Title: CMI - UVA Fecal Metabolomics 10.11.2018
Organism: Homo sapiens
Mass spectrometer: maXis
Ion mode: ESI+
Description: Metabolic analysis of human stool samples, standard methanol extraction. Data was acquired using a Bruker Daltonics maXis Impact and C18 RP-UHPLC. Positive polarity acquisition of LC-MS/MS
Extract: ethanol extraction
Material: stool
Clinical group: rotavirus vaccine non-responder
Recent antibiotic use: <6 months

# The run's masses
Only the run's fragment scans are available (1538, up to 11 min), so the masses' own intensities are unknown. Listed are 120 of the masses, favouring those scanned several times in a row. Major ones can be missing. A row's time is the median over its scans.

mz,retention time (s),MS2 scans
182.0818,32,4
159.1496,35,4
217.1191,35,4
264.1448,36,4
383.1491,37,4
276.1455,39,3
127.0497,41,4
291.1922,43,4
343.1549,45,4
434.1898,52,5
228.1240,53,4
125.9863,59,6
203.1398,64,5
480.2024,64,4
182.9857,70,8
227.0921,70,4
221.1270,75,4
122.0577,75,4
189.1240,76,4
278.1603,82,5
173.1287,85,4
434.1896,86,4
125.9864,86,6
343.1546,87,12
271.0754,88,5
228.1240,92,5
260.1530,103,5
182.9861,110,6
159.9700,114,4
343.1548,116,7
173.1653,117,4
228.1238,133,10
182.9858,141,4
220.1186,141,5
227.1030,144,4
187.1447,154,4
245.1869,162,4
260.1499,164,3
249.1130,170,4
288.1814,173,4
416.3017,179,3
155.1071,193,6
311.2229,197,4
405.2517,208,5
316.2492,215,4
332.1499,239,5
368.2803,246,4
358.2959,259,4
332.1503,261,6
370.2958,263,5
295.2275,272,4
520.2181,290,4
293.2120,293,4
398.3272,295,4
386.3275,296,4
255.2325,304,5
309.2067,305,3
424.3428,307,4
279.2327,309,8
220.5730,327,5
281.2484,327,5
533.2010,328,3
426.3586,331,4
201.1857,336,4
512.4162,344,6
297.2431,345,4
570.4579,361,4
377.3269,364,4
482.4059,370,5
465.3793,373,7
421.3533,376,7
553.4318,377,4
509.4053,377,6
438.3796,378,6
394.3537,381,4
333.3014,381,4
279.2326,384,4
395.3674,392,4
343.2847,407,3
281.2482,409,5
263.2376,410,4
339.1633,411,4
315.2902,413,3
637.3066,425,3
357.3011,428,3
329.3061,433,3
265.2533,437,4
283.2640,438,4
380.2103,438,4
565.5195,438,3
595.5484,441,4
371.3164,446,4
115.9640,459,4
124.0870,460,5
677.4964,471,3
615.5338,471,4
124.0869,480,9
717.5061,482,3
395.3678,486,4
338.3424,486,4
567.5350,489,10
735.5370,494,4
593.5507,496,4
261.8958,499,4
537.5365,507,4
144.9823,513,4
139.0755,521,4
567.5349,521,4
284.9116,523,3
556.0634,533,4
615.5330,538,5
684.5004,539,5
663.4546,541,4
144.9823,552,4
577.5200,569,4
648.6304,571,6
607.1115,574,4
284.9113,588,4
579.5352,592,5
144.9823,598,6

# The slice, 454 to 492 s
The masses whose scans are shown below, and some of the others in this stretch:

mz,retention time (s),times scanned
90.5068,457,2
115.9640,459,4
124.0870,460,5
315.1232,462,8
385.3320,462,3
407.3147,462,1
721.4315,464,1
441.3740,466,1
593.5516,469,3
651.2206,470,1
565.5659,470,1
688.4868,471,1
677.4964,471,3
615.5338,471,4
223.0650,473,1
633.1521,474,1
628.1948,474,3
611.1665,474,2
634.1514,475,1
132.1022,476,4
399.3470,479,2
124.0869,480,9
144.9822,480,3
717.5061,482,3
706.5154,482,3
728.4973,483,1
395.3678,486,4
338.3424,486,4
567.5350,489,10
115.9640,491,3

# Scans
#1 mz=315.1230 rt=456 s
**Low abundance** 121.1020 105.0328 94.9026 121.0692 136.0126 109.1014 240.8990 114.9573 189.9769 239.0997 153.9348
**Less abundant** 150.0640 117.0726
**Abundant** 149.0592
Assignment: Fragments: 149.0592 C9H9O2+, 121.1020 C9H13+, 109.1014 C8H13+, 105.0328 C7H5O+. Ion C18H19O5+, likely [M+H]+ of C18H18O5; structure open.
Chance of each structure for C18H18O5 [M+H]+: Diethylene glycol dibenzoate, O=C(OCCOCCOC(=O)c1ccccc1)c1ccccc1 0.15; other 0.85

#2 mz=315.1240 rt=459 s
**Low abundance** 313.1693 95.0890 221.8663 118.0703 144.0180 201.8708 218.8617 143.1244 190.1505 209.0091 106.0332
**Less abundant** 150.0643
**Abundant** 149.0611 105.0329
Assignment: Ion formula C18H19O5+; adduct and structure open. This scan alone may not settle the call.

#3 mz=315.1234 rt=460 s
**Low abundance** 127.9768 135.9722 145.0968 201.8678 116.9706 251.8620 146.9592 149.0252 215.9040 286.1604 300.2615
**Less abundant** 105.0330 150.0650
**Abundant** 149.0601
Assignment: [M+H]+ of C18H18O5; a weak lead is Diethylene glycol dibenzoate, O=C(OCCOCCOC(=O)c1ccccc1)c1ccccc1 or something close to it. This scan alone may not settle the call.
Chance of each structure for C18H18O5 [M+H]+: Diethylene glycol dibenzoate, O=C(OCCOCCOC(=O)c1ccccc1)c1ccccc1 0.46; other 0.54

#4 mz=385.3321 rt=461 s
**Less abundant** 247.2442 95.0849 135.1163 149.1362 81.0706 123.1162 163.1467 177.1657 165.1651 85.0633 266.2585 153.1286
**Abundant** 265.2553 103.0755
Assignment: Best ion formula, uncertain: C23H45O4+. This scan alone may not settle the call.

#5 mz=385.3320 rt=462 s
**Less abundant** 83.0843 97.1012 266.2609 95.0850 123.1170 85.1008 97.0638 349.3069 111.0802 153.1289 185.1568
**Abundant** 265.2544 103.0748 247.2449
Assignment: Fragments: 123.1170 C9H15+, 111.0802 C7H11O+, 103.0748 C5H11O2+, 97.1012 C7H13+, 95.0850 C7H11+, 85.1008 C6H13+. Ion C23H45O4+, likely [M+H]+ of C23H44O4; structure open.

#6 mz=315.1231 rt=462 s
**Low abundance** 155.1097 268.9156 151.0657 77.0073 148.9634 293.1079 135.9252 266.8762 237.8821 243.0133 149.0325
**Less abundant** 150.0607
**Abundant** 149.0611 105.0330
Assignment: Ion formula C18H19O5+; adduct and structure open. This scan alone may not settle the call.

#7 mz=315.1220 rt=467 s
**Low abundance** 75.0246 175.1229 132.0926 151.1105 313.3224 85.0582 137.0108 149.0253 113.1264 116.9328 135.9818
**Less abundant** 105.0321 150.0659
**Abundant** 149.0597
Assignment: [M+H]+ of C18H18O5; a weak lead is Diethylene glycol dibenzoate, O=C(OCCOCCOC(=O)c1ccccc1)c1ccccc1 or something close to it. This scan alone may not settle the call.
Chance of each structure for C18H18O5 [M+H]+: Diethylene glycol dibenzoate, O=C(OCCOCCOC(=O)c1ccccc1)c1ccccc1 0.35; other 0.65

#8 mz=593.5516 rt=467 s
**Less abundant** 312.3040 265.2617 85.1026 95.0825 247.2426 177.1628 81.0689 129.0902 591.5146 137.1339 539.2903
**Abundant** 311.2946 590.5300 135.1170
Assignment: Peaks explained: 311.2946 C20H39O2+, 247.2426 C18H31+, 135.1170 C10H15+. Best ion formula, uncertain: C38H73O4+.

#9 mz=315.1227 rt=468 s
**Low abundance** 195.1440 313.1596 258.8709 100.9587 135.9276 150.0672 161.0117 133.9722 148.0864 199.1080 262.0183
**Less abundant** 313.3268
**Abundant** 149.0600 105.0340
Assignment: Fragment formulas: 149.0600 C9H9O2+, 105.0340 C7H5O+. Tentatively Diethylene glycol dibenzoate, O=C(OCCOCCOC(=O)c1ccccc1)c1ccccc1 (C18H18O5, [M+H]+).
Chance of each structure for C18H18O5 [M+H]+: Diethylene glycol dibenzoate, O=C(OCCOCCOC(=O)c1ccccc1)c1ccccc1 0.52; other 0.48

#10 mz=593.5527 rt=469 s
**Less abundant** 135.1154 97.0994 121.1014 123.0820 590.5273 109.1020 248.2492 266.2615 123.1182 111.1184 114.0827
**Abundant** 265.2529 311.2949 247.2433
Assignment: Fragment formulas: 311.2949 C20H39O2+, 265.2529 C18H33O+, 247.2433 C18H31+, 121.1014 C9H13+. Best ion formula, uncertain: C38H73O4+.

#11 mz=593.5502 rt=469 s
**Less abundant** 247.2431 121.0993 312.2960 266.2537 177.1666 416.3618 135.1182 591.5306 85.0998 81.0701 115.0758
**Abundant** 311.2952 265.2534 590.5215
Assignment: Peaks explained: 311.2952 C20H39O2+, 265.2534 C18H33O+, 247.2431 C18H31+, 115.0758 C6H11O2+, 81.0701 C6H9+. Best ion formula, uncertain: C38H73O4+.

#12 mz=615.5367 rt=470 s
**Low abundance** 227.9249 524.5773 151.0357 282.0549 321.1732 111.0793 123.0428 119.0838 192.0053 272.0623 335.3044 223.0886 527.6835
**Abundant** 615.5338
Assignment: Best ion formula, uncertain: C38H72NaO4+. Another ion of the same compound would help confirm this.

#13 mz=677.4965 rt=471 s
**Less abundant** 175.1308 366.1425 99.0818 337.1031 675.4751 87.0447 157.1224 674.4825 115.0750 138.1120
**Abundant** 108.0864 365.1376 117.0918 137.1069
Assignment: Small ions: 157.1224 C9H17O2+, 137.1069 C8H13N2+, 117.0918 C6H13O2+, 87.0447 C4H7O2+.

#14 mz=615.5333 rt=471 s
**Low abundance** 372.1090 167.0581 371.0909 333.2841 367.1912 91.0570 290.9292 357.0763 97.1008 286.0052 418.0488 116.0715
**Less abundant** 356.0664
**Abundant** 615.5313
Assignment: Best ion formula, uncertain: C38H72NaO4+. Another ion of the same compound would help confirm this.

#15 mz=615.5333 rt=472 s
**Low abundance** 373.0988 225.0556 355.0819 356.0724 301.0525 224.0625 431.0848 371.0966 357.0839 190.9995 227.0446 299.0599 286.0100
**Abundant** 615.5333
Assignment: Best ion formula, uncertain: C38H72NaO4+. Another ion of the same compound would help confirm this.

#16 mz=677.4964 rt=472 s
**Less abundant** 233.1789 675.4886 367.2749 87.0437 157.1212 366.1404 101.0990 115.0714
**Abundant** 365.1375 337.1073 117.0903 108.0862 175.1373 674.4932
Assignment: Small ions: 87.0437 C4H7O2+.

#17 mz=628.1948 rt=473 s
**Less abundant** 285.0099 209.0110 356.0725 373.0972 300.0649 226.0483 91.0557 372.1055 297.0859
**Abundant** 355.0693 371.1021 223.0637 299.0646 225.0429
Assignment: Likely siloxane background ion. This scan alone may not settle the call.

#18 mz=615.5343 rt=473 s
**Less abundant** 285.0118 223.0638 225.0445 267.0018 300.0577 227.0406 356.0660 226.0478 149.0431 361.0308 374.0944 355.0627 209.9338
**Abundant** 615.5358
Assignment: Best ion formula, uncertain: C38H72NaO4+. Another ion of the same compound would help confirm this. Much of the strong signal is not assigned to this ion.

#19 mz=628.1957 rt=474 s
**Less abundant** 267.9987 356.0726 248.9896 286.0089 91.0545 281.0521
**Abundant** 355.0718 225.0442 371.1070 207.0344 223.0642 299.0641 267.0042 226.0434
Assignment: Small ions: 91.0545 C7H7+.

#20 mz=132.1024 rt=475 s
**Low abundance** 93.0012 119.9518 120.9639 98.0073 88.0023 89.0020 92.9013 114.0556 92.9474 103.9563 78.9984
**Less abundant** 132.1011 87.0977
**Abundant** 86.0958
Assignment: Neutral losses: CH2O2 to 86.0958. Ion C6H14NO2+, likely [M+H]+ of C6H13NO2; structure open. Likely class: Carboxylic acids and derivatives.
Chance of each structure for C6H13NO2 [M+H]+: Leucine, CC(C)CC(N)C(=O)O 0.13; Isoleucine, CCC(C)C(N)C(=O)O 0.06; other 0.81

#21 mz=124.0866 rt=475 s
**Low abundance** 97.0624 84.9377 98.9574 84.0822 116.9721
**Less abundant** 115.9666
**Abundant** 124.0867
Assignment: Best ion formula, uncertain: C6H10N3+. This scan alone may not settle the call.

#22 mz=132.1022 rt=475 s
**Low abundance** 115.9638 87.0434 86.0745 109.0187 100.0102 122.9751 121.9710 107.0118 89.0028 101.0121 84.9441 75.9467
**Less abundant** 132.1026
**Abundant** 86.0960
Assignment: Neutral losses: CH2O2 to 86.0960. Ion C6H14NO2+, likely [M+H]+ of C6H13NO2; structure open. Likely class: Carboxylic acids and derivatives. This scan alone may not settle the call.

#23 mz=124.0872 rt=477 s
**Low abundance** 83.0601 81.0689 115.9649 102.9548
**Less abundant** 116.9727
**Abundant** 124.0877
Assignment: Ion formula C6H10N3+; adduct and structure open. This scan alone may not settle the call.

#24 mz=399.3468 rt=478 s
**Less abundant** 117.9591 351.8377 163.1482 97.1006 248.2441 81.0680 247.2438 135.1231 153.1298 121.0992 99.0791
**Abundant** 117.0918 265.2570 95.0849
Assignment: Assigned product ions: 163.1482 C12H19+, 117.0918 C6H13O2+, 95.0849 C7H11+. Best ion formula, uncertain: C24H47O4+. Much of the strong signal is not assigned to this ion.

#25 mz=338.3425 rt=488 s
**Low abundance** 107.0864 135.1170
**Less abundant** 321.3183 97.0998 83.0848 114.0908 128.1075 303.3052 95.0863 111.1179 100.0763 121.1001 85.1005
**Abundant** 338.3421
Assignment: Neutral losses: H2O + NH3 to 303.3052. Assigned product ions: 303.3052 C22H39+, 128.1075 C7H14NO+, 114.0908 C6H12NO+, 111.1179 C8H15+, 95.0863 C7H11+, 83.0848 C6H11+. A weak lead: FA 22:1 amide, C22H43NO, [M+H]+.

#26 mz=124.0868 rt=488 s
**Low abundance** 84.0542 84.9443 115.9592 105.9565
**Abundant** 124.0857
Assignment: Ion formula C6H10N3+; adduct and structure open. This scan alone may not settle the call.

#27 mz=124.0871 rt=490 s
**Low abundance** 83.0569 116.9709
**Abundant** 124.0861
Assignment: Ion formula C6H10N3+; adduct and structure open. This scan alone may not settle the call.

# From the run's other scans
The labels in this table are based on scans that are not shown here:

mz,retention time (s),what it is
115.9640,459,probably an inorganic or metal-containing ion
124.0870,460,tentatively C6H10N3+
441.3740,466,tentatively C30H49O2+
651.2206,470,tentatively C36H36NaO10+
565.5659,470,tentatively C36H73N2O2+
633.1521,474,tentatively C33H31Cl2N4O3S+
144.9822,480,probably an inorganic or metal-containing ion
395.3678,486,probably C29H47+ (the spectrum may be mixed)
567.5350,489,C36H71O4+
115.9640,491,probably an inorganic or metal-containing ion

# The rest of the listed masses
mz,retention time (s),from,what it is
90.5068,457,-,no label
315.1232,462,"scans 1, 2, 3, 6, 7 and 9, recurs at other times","tentatively Diethylene glycol dibenzoate or an isomer, C18H18O5 [M+H]+, usually a lab contaminant (perhaps background, or a peak's tail)"
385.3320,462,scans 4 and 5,probably C23H44O4 [M+H]+
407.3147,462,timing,probably [M+Na]+ of the molecule that gives 385.3320 (C23H44O4)
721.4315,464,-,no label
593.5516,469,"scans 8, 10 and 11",tentatively C38H73O4+
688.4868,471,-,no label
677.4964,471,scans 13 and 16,no label
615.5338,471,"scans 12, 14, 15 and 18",tentatively C38H72NaO4+
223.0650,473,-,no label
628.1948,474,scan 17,probably a siloxane background ion
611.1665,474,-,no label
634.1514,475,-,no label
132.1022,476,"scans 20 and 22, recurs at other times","probably C6H13NO2 [M+H]+ (perhaps background, or a peak's tail)"
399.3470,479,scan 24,tentatively C24H47O4+ (the spectrum may be mixed)
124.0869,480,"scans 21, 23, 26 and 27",tentatively C6H10N3+
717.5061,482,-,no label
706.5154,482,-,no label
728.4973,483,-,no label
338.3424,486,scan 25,"tentatively FA 22:1 amide, C22H43NO [M+H]+, usually a lab contaminant"

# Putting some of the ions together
- At 462 s, 2 masses probably come from one molecule, C23H44O4: 385.3320 [M+H]+ and 407.3147 [M+Na]+.